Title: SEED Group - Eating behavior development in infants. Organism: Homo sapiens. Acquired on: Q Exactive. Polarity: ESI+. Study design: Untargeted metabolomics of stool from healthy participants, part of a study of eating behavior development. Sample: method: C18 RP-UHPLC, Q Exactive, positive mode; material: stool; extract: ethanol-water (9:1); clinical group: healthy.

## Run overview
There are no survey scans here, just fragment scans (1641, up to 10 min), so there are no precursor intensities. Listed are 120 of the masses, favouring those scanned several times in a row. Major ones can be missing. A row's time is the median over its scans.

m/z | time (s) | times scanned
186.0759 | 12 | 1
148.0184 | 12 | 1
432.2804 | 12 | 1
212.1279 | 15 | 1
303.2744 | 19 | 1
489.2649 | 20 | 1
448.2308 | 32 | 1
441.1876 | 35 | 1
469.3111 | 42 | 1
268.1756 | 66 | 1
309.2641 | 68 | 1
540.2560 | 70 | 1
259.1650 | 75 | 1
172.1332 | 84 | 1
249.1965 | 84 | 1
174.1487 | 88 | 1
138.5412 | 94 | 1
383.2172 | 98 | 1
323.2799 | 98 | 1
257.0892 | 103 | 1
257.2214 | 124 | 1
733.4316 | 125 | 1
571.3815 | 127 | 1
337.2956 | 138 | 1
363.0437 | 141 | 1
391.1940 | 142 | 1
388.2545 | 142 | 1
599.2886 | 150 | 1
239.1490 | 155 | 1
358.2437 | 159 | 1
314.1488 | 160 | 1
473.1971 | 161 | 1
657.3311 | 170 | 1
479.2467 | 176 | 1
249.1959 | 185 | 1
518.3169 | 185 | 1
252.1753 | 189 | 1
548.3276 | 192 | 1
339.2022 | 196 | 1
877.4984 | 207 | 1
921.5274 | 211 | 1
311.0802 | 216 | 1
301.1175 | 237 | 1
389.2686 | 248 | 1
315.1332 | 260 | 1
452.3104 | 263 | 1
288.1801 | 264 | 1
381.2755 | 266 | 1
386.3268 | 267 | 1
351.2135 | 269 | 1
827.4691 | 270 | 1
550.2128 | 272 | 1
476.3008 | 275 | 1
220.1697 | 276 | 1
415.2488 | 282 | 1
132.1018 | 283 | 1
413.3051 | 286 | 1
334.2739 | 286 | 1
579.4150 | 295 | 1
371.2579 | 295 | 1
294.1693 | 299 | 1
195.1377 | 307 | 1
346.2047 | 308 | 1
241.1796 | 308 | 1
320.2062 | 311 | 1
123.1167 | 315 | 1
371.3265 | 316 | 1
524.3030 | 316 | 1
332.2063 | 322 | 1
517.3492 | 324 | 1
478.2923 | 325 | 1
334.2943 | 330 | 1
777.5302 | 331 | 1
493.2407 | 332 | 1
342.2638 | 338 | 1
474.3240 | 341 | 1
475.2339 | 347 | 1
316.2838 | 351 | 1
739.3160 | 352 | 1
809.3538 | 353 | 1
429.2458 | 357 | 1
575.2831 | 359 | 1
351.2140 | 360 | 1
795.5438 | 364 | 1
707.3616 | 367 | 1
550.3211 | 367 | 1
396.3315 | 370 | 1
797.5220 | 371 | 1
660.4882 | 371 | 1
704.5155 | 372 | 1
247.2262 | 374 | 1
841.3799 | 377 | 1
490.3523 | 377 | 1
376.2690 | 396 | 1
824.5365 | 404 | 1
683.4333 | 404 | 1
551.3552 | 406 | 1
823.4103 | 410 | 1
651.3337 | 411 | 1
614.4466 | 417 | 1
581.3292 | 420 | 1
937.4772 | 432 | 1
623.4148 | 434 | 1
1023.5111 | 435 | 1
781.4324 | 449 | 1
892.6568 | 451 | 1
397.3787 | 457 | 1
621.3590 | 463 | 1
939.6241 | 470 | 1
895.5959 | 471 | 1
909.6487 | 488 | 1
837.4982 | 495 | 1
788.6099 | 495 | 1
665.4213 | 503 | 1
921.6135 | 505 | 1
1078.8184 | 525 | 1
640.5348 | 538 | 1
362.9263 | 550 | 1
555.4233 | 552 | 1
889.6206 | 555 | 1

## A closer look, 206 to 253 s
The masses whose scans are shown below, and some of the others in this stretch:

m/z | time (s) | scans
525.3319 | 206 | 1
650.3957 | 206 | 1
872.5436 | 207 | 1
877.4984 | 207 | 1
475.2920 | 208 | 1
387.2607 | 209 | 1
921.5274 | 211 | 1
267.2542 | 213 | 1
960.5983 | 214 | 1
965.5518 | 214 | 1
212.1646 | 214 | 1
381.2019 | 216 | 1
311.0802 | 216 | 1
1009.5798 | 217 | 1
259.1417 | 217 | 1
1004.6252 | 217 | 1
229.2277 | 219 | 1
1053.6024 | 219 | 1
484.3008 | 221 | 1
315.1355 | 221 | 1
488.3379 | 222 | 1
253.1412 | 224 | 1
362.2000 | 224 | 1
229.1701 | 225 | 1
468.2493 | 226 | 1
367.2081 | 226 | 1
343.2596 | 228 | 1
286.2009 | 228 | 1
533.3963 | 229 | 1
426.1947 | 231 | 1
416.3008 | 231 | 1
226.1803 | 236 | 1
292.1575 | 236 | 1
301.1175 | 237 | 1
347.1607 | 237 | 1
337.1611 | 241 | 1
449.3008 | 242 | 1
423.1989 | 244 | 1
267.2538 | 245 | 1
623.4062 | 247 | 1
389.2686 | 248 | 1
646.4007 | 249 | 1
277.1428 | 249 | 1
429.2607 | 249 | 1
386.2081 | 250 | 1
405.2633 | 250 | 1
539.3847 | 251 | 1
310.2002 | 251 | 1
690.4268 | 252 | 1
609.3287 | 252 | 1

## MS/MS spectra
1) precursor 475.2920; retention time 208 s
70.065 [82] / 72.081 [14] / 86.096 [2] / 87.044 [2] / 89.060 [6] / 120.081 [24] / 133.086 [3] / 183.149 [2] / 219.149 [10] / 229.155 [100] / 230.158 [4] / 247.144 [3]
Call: Composition C25H39N4O5+; not identified further. Class: Polypeptides.
Peak assignments: m/z 229.155 C11H21N2O3+ | m/z 219.149 C13H19N2O+ | m/z 120.081 C8H10N+ | m/z 72.081 C4H10N+ | m/z 70.065 C4H8N+

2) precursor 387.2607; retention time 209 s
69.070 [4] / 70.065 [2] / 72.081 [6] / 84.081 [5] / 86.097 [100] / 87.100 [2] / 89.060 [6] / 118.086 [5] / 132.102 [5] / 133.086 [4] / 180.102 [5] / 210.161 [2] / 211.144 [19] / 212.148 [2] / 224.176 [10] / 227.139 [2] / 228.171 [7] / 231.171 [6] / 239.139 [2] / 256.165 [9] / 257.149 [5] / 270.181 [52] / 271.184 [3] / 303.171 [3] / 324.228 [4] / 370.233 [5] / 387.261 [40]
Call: C18H35N4O5+; most likely C18H34N4O5 as [M+H]+. No structure assigned. Class: Carboxylic acids and derivatives.
Peak assignments: m/z 387.261 C18H35N4O5+ (precursor) | m/z 370.233 C18H32N3O5+ loss of NH3 | m/z 270.181 C13H24N3O3+ loss of C5H11NO2 | m/z 257.149 C12H21N2O4+ loss of C6H14N2O | m/z 256.165 C12H22N3O3+ loss of C6H13NO2 | m/z 231.171 C11H23N2O3+ loss of C7H12N2O2 | m/z 228.171 C11H22N3O2+ loss of C7H13NO3 | m/z 224.176 C12H22N3O+ loss of C6H13NO4 | m/z 211.144 C11H19N2O2+ loss of C7H16N2O3 | m/z 180.102 C10H14NO2+ | m/z 132.102 C6H14NO2+ | m/z 118.086 C5H12NO2+ | m/z 86.097 C5H12N+ | m/z 84.081 C5H10N+ | m/z 72.081 C4H10N+

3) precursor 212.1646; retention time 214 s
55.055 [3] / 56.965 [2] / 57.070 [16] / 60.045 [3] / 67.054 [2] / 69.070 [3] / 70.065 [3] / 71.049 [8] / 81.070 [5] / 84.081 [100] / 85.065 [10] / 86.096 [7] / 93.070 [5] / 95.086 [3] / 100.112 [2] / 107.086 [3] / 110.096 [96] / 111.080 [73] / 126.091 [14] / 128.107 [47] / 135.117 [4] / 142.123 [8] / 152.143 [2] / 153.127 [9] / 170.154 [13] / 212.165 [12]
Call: C12H22NO2+; most likely C12H21NO2 as [M+H]+. No structure assigned.
Peak assignments: m/z 212.165 C12H22NO2+ (precursor) | m/z 170.154 C10H20NO+ loss of C2H2O | m/z 153.127 C10H17O+ loss of C2H5NO | m/z 142.123 C8H16NO+ loss of C4H6O | m/z 135.117 C10H15+ loss of C2H7NO2 | m/z 128.107 C7H14NO+ loss of C5H8O | m/z 126.091 C7H12NO+ loss of C5H10O | m/z 111.080 C7H11O+ loss of C5H11NO | m/z 110.096 C7H12N+ loss of C5H10O2 | m/z 93.070 C7H9+ loss of C5H13NO2 | m/z 86.096 C5H12N+ loss of C7H10O2 | m/z 85.065 C5H9O+ loss of C7H13NO | m/z 84.081 C5H10N+ loss of C7H12O2 | m/z 81.070 C6H9+ loss of C6H13NO2 | m/z 71.049 C4H7O+ loss of C8H15NO | m/z 57.070 C4H9+ loss of C8H13NO2

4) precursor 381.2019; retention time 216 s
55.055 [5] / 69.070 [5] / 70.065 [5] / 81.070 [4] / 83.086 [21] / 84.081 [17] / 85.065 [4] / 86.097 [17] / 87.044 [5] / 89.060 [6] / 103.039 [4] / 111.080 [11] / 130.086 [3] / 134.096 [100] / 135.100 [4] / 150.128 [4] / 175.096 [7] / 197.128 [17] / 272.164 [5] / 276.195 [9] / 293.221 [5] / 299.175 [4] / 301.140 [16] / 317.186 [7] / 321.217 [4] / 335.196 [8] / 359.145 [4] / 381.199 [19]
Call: Level 4: C19H28N2O6 | [M+H]+.
Peak assignments: m/z 381.199 C19H29N2O6+ (precursor) | m/z 335.196 C18H27N2O4+ loss of CH2O2 | m/z 317.186 C18H25N2O3+ loss of CH2O2 + H2O | m/z 301.140 C13H21N2O6+ loss of C6H8 | m/z 293.221 C17H29N2O2+ loss of C2O4 | m/z 276.195 C17H26NO2+ loss of C2H3NO4 | m/z 272.164 C17H22NO2+ loss of C2H7NO4 | m/z 197.128 C10H17N2O2+ loss of C9H12O4 | m/z 175.096 C8H15O4+ | m/z 150.128 C10H16N+ | m/z 134.096 C9H12N+ | m/z 111.080 C7H11O+ | m/z 89.060 C4H9O2+ | m/z 87.044 C4H7O2+ | m/z 86.097 C5H12N+ | m/z 84.081 C5H10N+ | m/z 83.086 C6H11+ | m/z 70.065 C4H8N+ | m/z 69.070 C5H9+ | m/z 55.055 C4H7+

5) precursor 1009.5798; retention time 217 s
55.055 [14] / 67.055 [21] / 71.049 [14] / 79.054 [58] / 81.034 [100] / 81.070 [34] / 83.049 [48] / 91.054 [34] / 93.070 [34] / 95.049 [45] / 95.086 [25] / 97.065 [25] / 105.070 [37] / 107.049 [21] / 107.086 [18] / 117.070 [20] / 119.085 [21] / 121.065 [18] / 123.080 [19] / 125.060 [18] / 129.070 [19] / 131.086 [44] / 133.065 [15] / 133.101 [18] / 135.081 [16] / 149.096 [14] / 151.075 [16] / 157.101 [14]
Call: Tentative composition C44H90NaO23+. Another ion of the same compound would help confirm this.
Peak assignments: m/z 157.101 C12H13+ | m/z 151.075 C9H11O2+ | m/z 149.096 C10H13O+ | m/z 135.081 C9H11O+ | m/z 133.065 C9H9O+ | m/z 131.086 C10H11+ | m/z 129.070 C10H9+ | m/z 125.060 C7H9O2+ | m/z 123.080 C8H11O+ | m/z 121.065 C8H9O+ | m/z 119.085 C9H11+ | m/z 117.070 C9H9+ | m/z 107.086 C8H11+ | m/z 107.049 C7H7O+ | m/z 105.070 C8H9+ | m/z 97.065 C6H9O+ | m/z 95.086 C7H11+ | m/z 95.049 C6H7O+ | m/z 93.070 C7H9+ | m/z 91.054 C7H7+ | m/z 83.049 C5H7O+ | m/z 81.070 C6H9+ | m/z 81.034 C5H5O+ | m/z 79.054 C6H7+ | m/z 71.049 C4H7O+ | m/z 67.055 C5H7+ | m/z 55.055 C4H7+

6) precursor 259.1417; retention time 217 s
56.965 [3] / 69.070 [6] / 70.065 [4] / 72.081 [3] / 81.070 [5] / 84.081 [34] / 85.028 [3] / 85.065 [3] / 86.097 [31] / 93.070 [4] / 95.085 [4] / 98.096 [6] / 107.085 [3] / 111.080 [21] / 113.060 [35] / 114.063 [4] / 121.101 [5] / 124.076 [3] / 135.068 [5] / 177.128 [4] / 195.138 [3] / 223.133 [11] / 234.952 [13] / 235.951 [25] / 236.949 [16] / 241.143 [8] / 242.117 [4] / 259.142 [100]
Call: Tentative composition C13H20N2NaO2+. Another ion of the same compound would help confirm this.
Peak assignments: m/z 259.142 C13H20N2NaO2+ (precursor) | m/z 195.138 C12H19O2+ loss of CHN2Na | m/z 177.128 C12H17O+ loss of CH3N2NaO | m/z 135.068 C8H9NO+• | m/z 124.076 C7H10NO+ loss of C6H10NNaO | m/z 113.060 C6H9O2+ loss of C7H11N2Na | m/z 111.080 C7H11O+ loss of C6H9N2NaO | m/z 107.085 C8H11+ loss of C5H9N2NaO2 | m/z 98.096 C6H12N+ loss of C7H8NNaO2 | m/z 95.085 C7H11+ loss of C6H9N2NaO2 | m/z 93.070 C7H9+ loss of C6H11N2NaO2 | m/z 86.097 C5H12N+ loss of C8H8NNaO2 | m/z 85.065 C5H9O+ loss of C8H11N2NaO | m/z 85.028 C4H5O2+ loss of C9H15N2Na | m/z 84.081 C5H10N+ loss of C8H10NNaO2 | m/z 81.070 C6H9+ loss of C7H11N2NaO2 | m/z 72.081 C4H10N+ loss of C9H10NNaO2 | m/z 70.065 C4H8N+ loss of C9H12NNaO2 | m/z 69.070 C5H9+ loss of C8H11N2NaO2

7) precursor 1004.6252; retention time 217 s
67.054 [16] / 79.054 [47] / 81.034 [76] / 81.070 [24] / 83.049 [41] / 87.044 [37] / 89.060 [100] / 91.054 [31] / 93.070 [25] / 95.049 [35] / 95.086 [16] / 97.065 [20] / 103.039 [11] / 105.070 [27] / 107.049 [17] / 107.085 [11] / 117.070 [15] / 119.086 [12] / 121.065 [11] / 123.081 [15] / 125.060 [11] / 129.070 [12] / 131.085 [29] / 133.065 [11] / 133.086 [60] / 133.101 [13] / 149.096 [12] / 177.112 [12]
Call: Tentatively OCCOCCOCCOCCOCCOCCOCCOCCOCCOCCOCCOCCOCCOCCOCCOCCOCCOCCOCCOCCOCCOCCO (C44H90O23, [M+NH4]+). This scan alone may not settle the call.
Possible structures for C44H90O23 [M+NH4]+ (probability): OCCOCCOCCOCCOCCOCCOCCOCCOCCOCCOCCOCCOCCOCCOCCOCCOCCOCCOCCOCCOCCOCCO, p=51% | other, p=49%
Peak assignments: m/z 177.112 C8H17O4+ | m/z 149.096 C10H13O+ | m/z 133.065 C9H9O+ | m/z 131.085 C10H11+ | m/z 129.070 C10H9+ | m/z 125.060 C7H9O2+ | m/z 123.081 C8H11O+ | m/z 121.065 C8H9O+ | m/z 119.086 C9H11+ | m/z 117.070 C9H9+ | m/z 107.085 C8H11+ | m/z 107.049 C7H7O+ | m/z 105.070 C8H9+ | m/z 103.039 C4H7O3+ | m/z 97.065 C6H9O+ | m/z 95.086 C7H11+ | m/z 95.049 C6H7O+ | m/z 93.070 C7H9+ | m/z 91.054 C7H7+ | m/z 89.060 C4H9O2+ | m/z 87.044 C4H7O2+ | m/z 83.049 C5H7O+ | m/z 81.070 C6H9+ | m/z 81.034 C5H5O+ | m/z 79.054 C6H7+ | m/z 67.054 C5H7+

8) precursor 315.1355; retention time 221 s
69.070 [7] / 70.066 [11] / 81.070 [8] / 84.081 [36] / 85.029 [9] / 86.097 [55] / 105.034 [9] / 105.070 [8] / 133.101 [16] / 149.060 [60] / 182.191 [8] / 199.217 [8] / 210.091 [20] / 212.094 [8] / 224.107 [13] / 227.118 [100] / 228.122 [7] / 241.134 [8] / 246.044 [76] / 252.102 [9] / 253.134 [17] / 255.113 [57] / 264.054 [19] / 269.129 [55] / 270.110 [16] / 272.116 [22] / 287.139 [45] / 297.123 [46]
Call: Tentative composition C17H19N2O4+. This scan alone may not settle the call.
Possible structures for C17H18N2O4 [M+H]+ (probability): C=CC1=C(C)C(=Cc2[nH]c(C=O)c(CCC(=O)O)c2C)NC1=O, p=5% | C=CC1=C(C)C(=O)NC1=Cc1[nH]c(C=O)c(CCC(=O)O)c1C, p=5% | other, p=90%
Peak assignments: m/z 297.123 C17H17N2O3+ loss of H2O | m/z 287.139 C16H19N2O3+ loss of CO | m/z 272.116 C15H16N2O3+• | m/z 269.129 C16H17N2O2+ loss of CH2O2 | m/z 255.113 C15H15N2O2+ loss of C2H4O2 | m/z 253.134 C16H17N2O+ loss of CH2O3 | m/z 252.102 C16H14NO2+ loss of CH5NO2 | m/z 241.134 C15H17N2O+ loss of C2H2O3 | m/z 227.118 C14H15N2O+ loss of C3H4O3 | m/z 224.107 C15H14NO+ loss of C2H5NO3 | m/z 210.091 C14H12NO+ loss of C3H7NO3 | m/z 149.060 C9H9O2+ loss of C8H10N2O2 | m/z 105.070 C8H9+ | m/z 105.034 C7H5O+ | m/z 86.097 C5H12N+ | m/z 85.029 C4H5O2+ | m/z 84.081 C5H10N+ | m/z 81.070 C6H9+ | m/z 70.066 C4H8N+ | m/z 69.070 C5H9+

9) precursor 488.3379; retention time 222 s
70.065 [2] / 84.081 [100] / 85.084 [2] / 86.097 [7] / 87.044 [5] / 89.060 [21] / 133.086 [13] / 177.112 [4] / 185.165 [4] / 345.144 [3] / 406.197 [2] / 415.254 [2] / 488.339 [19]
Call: Tentative composition C29H46NO5+. This scan alone may not settle the call.
Peak assignments: m/z 488.339 C29H46NO5+ (precursor) | m/z 87.044 C4H7O2+ | m/z 86.097 C5H12N+ | m/z 84.081 C5H10N+

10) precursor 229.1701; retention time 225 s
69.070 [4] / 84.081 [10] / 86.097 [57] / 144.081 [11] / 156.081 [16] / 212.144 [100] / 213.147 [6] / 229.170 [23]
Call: C15H21N2+; most likely C15H20N2 as [M+H]+. No structure assigned.
Peak assignments: m/z 229.170 C15H21N2+ (precursor) | m/z 212.144 C15H18N+ loss of NH3 | m/z 156.081 C11H10N+ loss of C4H11N | m/z 144.081 C10H10N+ loss of C5H11N | m/z 86.097 C5H12N+ loss of C10H9N | m/z 84.081 C5H10N+ loss of C10H11N | m/z 69.070 C5H9+ loss of C10H12N2

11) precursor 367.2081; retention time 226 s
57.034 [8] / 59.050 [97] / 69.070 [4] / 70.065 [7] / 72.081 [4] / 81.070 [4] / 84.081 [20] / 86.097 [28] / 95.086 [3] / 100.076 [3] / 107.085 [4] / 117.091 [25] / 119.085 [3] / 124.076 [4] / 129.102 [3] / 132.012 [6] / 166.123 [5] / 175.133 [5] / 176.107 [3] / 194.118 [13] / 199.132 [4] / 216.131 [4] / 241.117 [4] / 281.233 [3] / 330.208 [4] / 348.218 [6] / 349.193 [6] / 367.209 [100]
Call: Small ions: 166.123 C10H16NO+, 117.091 C6H13O2+, 86.097 C5H12N+, 84.081 C5H10N+, 70.065 C4H8N+, 59.050 C3H7O+, 57.034 C3H5O+. Commonly read as 86.097 (leucine or isoleucine immonium), 84.081 (lysine or pipecolate immonium), though other structures fit.

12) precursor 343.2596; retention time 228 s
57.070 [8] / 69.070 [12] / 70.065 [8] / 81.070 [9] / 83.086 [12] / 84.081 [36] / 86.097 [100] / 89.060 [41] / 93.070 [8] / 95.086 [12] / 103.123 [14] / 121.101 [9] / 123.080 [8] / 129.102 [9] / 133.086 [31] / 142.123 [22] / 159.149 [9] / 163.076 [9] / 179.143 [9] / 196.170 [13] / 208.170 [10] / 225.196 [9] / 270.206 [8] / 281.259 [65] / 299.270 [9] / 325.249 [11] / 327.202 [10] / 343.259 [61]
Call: Tentative composition C18H35N2O4+.
Peak assignments: m/z 343.259 C18H35N2O4+ (precursor) | m/z 325.249 C18H33N2O3+ loss of H2O | m/z 299.270 C17H35N2O2+ loss of CO2 | m/z 281.259 C17H33N2O+ loss of CH2O3 | m/z 270.206 C15H28NO3+ loss of C3H7NO | m/z 225.196 C13H25N2O+ loss of C5H10O3 | m/z 208.170 C13H22NO+ loss of C5H13NO3 | m/z 196.170 C12H22NO+ loss of C6H13NO3 | m/z 179.143 C12H19O+ loss of C6H16N2O3 | m/z 163.076 C10H11O2+ | m/z 159.149 C8H19N2O+ loss of C10H16O3 | m/z 142.123 C8H16NO+ | m/z 129.102 C6H13N2O+ | m/z 123.080 C8H11O+ | m/z 103.123 C5H15N2+ | m/z 95.086 C7H11+ | m/z 93.070 C7H9+ | m/z 86.097 C5H12N+ | m/z 84.081 C5H10N+ | m/z 83.086 C6H11+ | m/z 81.070 C6H9+ | m/z 70.065 C4H8N+ | m/z 69.070 C5H9+ | m/z 57.070 C4H9+

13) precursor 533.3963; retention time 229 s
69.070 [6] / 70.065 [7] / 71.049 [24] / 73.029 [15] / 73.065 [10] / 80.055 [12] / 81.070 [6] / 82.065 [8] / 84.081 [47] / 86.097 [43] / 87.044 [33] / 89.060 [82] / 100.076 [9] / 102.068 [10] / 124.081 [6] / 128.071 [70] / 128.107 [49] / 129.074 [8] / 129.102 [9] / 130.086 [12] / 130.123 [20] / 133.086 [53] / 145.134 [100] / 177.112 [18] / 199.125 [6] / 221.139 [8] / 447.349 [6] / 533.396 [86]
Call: Small ions: 145.134 C7H17N2O+, 130.123 C7H16NO+, 130.086 C6H12NO2+, 129.102 C6H13N2O+, 128.107 C7H14NO+, 128.071 C6H10NO2+, 100.076 C5H10NO+, 89.060 C4H9O2+, 87.044 C4H7O2+, 86.097 C5H12N+, 84.081 C5H10N+, 82.065 C5H8N+, 81.070 C6H9+, 73.065 C4H9O+, 73.029 C3H5O2+, 71.049 C4H7O+, 70.065 C4H8N+, 69.070 C5H9+. Commonly read as 89.060 (polyethylene glycol unit), 86.097 (leucine or isoleucine immonium), 84.081 (lysine or pipecolate immonium), though other structures fit.

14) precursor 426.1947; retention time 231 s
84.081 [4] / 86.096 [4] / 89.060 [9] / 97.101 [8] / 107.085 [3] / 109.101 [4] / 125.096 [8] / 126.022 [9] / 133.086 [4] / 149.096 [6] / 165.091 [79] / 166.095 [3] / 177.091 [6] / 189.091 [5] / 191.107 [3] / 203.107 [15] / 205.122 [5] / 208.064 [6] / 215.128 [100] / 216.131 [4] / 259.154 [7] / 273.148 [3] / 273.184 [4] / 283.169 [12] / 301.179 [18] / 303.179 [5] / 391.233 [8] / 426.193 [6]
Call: Composition C21H32NO6S+; not identified further.
Peak assignments: m/z 426.193 C21H32NO6S+ (precursor) | m/z 301.179 C19H25O3+ loss of C2H7NO3S | m/z 283.169 C19H23O2+ | m/z 259.154 C13H23O5+ loss of C8H9NOS | m/z 215.128 C11H19O4+ | m/z 208.064 C7H14NO4S+ | m/z 205.122 C13H17O2+ | m/z 203.107 C13H15O2+ | m/z 189.091 C12H13O2+ | m/z 177.091 C11H13O2+ | m/z 165.091 C10H13O2+ | m/z 149.096 C10H13O+ | m/z 126.022 C2H8NO3S+ | m/z 125.096 C8H13O+ | m/z 97.101 C7H13+

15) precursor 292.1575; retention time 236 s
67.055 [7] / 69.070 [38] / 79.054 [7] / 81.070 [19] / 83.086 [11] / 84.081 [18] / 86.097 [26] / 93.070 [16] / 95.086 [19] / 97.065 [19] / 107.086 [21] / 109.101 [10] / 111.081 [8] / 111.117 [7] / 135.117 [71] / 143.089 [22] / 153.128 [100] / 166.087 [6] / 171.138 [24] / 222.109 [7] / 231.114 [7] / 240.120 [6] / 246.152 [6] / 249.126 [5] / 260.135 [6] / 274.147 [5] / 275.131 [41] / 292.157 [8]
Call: C13H26NO4S+; most likely C13H25NO4S as [M+H]+. No structure assigned. Class: Carboxylic acids and derivatives.
Possible structures for C13H25NO4S [M+H]+ (probability): CCCCCCCC(CC(=O)O)SCC(N)C(=O)O (in silico), p=17% | other, p=83%
Peak assignments: m/z 292.157 C13H26NO4S+ (precursor) | m/z 275.131 C13H23O4S+ loss of NH3 | m/z 274.147 C13H24NO3S+ loss of H2O | m/z 246.152 C12H24NO2S+ loss of CH2O2 | m/z 171.138 C10H19O2+ loss of C3H7NO2S | m/z 153.128 C10H17O+ loss of C3H9NO3S | m/z 143.089 C8H15S+ loss of C5H11NO4 | m/z 135.117 C10H15+ | m/z 111.117 C8H15+ loss of C5H11NO4S | m/z 111.081 C7H11O+ loss of C6H15NO3S | m/z 109.101 C8H13+ loss of C5H13NO4S | m/z 107.086 C8H11+ | m/z 97.065 C6H9O+ loss of C7H17NO3S | m/z 95.086 C7H11+ loss of C6H15NO4S | m/z 93.070 C7H9+ | m/z 86.097 C5H12N+ | m/z 84.081 C5H10N+ | m/z 83.086 C6H11+ | m/z 81.070 C6H9+ | m/z 79.054 C6H7+ | m/z 69.070 C5H9+ | m/z 67.055 C5H7+

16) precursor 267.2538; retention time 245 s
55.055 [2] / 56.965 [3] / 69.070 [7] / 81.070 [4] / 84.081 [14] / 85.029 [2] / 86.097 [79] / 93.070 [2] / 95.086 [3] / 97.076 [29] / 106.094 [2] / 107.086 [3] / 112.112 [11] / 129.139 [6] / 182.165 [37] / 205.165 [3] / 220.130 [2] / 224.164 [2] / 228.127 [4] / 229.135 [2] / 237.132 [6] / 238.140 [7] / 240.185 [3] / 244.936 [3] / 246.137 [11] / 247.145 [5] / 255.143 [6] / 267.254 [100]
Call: C15H31N4+; most likely C15H30N4 as [M+H]+. No structure assigned.
Peak assignments: m/z 267.254 C15H31N4+ (precursor) | m/z 182.165 C10H20N3+ loss of C5H11N | m/z 129.139 C7H17N2+ loss of C8H14N2 | m/z 112.112 C7H14N+ loss of C8H17N3 | m/z 97.076 C5H9N2+ loss of C10H22N2 | m/z 95.086 C7H11+ loss of C8H20N4 | m/z 86.097 C5H12N+ loss of C10H19N3 | m/z 84.081 C5H10N+ loss of C10H21N3 | m/z 81.070 C6H9+ loss of C9H22N4 | m/z 69.070 C5H9+ loss of C10H22N4

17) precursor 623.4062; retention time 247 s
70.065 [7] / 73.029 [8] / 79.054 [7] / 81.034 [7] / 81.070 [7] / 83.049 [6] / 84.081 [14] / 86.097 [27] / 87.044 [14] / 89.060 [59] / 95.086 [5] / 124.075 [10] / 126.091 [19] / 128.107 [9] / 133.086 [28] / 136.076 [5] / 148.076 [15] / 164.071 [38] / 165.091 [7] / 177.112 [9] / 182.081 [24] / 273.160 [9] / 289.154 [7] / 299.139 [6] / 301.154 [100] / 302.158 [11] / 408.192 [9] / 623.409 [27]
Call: Small ions: 136.076 C8H10NO+, 128.107 C7H14NO+, 126.091 C7H12NO+, 95.086 C7H11+, 89.060 C4H9O2+, 87.044 C4H7O2+, 86.097 C5H12N+, 84.081 C5H10N+, 83.049 C5H7O+, 81.070 C6H9+, 81.034 C5H5O+, 79.054 C6H7+, 73.029 C3H5O2+, 70.065 C4H8N+. Commonly read as 89.060 (polyethylene glycol unit), 86.097 (leucine or isoleucine immonium), though other structures fit.

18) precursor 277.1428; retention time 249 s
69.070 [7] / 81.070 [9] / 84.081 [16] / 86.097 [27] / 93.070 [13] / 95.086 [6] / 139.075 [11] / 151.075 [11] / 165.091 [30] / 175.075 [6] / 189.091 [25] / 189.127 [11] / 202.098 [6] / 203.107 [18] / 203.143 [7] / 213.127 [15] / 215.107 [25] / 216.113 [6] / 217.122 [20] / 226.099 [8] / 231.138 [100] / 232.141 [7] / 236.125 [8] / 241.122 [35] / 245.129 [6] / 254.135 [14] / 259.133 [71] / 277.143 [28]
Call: Formula C16H20O4 ([M+H]+), rings plus double bonds: 7. No structure assigned.
Peak assignments: m/z 277.143 C16H21O4+ (precursor) | m/z 259.133 C16H19O3+ loss of H2O | m/z 241.122 C16H17O2+ loss of 2 H2O | m/z 231.138 C15H19O2+ loss of CH2O2 | m/z 217.122 C14H17O2+ loss of C2H4O2 | m/z 215.107 C14H15O2+ loss of C2H6O2 | m/z 213.127 C15H17O+ loss of CH2O2 + H2O | m/z 203.143 C14H19O+ loss of C2H2O3 | m/z 203.107 C13H15O2+ loss of C3H6O2 | m/z 189.127 C13H17O+ loss of C3H4O3 | m/z 189.091 C12H13O2+ loss of C4H8O2 | m/z 175.075 C11H11O2+ loss of C5H10O2 | m/z 165.091 C10H13O2+ loss of C6H8O2 | m/z 151.075 C9H11O2+ loss of C7H10O2 | m/z 139.075 C8H11O2+ loss of C8H10O2 | m/z 95.086 C7H11+ loss of C9H10O4 | m/z 93.070 C7H9+ loss of C9H12O4 | m/z 81.070 C6H9+ loss of C10H12O4 | m/z 69.070 C5H9+

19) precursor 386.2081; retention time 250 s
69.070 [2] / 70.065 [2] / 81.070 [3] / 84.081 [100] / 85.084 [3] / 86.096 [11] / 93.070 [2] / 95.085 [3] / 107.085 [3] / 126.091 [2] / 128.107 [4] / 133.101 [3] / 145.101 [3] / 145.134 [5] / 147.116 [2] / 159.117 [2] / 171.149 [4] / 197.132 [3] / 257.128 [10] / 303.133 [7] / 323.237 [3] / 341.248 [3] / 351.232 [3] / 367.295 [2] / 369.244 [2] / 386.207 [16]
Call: C21H28N3O4+; most likely C21H27N3O4 as [M+H]+. No structure assigned. This scan alone may not settle the call.
Peak assignments: m/z 386.207 C21H28N3O4+ (precursor) | m/z 303.133 C16H19N2O4+ loss of C5H9N | m/z 257.128 C15H17N2O2+ loss of C6H11NO2 | m/z 145.134 C7H17N2O+ | m/z 128.107 C7H14NO+ | m/z 86.096 C5H12N+ | m/z 84.081 C5H10N+

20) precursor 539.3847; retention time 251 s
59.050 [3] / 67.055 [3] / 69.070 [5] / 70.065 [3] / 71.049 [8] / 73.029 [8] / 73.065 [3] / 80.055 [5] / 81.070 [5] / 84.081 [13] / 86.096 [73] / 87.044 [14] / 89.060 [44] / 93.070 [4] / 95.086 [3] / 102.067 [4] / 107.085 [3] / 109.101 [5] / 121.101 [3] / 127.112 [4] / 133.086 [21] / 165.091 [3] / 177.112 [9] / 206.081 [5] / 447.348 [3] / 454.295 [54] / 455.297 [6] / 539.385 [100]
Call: Tentative composition C33H51N2O4+.
Peak assignments: m/z 539.385 C33H51N2O4+ (precursor) | m/z 454.295 C28H40NO4+ loss of C5H11N | m/z 447.348 C28H47O4+ loss of C5H4N2 | m/z 206.081 C11H12NO3+ | m/z 165.091 C10H13O2+ | m/z 127.112 C8H15O+ | m/z 109.101 C8H13+ | m/z 107.085 C8H11+ | m/z 95.086 C7H11+ | m/z 93.070 C7H9+ | m/z 87.044 C4H7O2+ | m/z 86.096 C5H12N+ | m/z 84.081 C5H10N+ | m/z 81.070 C6H9+ | m/z 73.065 C4H9O+ | m/z 73.029 C3H5O2+ | m/z 71.049 C4H7O+ | m/z 70.065 C4H8N+ | m/z 69.070 C5H9+ | m/z 67.055 C5H7+

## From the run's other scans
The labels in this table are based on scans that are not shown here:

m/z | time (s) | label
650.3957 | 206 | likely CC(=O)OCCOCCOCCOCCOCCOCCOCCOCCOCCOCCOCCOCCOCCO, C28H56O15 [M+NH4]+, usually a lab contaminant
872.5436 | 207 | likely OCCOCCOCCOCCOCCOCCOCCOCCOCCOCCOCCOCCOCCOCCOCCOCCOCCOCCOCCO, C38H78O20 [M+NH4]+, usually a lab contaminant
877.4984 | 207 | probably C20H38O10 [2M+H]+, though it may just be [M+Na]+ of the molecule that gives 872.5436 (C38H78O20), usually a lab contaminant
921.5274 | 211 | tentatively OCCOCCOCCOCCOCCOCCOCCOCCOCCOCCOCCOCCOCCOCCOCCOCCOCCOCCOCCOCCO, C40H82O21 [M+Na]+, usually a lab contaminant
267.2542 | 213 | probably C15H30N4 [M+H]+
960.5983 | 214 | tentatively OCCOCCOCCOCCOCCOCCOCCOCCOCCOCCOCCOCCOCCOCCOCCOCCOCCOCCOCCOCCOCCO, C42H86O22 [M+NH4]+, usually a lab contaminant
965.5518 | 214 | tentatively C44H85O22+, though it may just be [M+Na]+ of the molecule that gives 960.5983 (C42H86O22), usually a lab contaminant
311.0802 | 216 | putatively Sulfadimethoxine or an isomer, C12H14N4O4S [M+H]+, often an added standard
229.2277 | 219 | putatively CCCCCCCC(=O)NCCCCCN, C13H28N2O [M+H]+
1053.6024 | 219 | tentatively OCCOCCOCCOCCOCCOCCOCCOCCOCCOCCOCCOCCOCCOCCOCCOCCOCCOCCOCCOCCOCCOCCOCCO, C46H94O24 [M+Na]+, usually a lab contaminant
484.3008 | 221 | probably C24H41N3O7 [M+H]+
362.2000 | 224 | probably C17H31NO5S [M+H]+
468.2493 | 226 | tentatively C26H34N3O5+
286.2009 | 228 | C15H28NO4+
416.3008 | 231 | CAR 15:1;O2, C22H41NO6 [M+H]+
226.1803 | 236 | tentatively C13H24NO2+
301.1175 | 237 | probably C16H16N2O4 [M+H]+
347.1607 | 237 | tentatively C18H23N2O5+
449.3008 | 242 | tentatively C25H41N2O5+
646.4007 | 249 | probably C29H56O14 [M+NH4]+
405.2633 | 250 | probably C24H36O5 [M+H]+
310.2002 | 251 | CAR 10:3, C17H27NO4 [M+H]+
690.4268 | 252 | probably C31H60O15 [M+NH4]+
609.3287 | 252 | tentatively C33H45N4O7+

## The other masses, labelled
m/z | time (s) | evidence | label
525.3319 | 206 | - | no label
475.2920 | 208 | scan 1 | C25H39N4O5+
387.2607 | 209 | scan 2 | probably C18H34N4O5 [M+H]+
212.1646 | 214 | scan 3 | probably C12H21NO2 [M+H]+
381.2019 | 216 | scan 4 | probably C19H28N2O6 [M+H]+
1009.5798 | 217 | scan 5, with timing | probably [M+Na]+ of the molecule that gives 1004.6252 (C44H90O23), usually a lab contaminant
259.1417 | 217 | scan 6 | tentatively C13H20N2NaO2+
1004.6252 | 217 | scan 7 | tentatively OCCOCCOCCOCCOCCOCCOCCOCCOCCOCCOCCOCCOCCOCCOCCOCCOCCOCCOCCOCCOCCOCCO, C44H90O23 [M+NH4]+, usually a lab contaminant
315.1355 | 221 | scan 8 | tentatively C17H19N2O4+
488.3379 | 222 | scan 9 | tentatively C29H46NO5+
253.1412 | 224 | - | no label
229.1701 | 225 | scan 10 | probably C15H20N2 [M+H]+
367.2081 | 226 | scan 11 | no label
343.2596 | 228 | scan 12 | tentatively C18H35N2O4+
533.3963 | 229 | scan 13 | no label
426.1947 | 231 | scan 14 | C21H32NO6S+
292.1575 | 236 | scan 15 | probably C13H25NO4S [M+H]+
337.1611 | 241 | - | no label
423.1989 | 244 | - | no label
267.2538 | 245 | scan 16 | probably C15H30N4 [M+H]+
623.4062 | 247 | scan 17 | no label
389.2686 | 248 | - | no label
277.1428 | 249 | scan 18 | probably C16H20O4 [M+H]+
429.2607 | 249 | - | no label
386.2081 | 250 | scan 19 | probably C21H27N3O4 [M+H]+
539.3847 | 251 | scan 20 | tentatively C33H51N2O4+

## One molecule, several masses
- At 217 s, 2 masses probably come from one molecule, tentatively OCCOCCOCCOCCOCCOCCOCCOCCOCCOCCOCCOCCOCCOCCOCCOCCOCCOCCOCCOCCOCCOCCO (C44H90O23), usually a lab contaminant: 1004.6252 [M+NH4]+ and 1009.5798 [M+Na]+.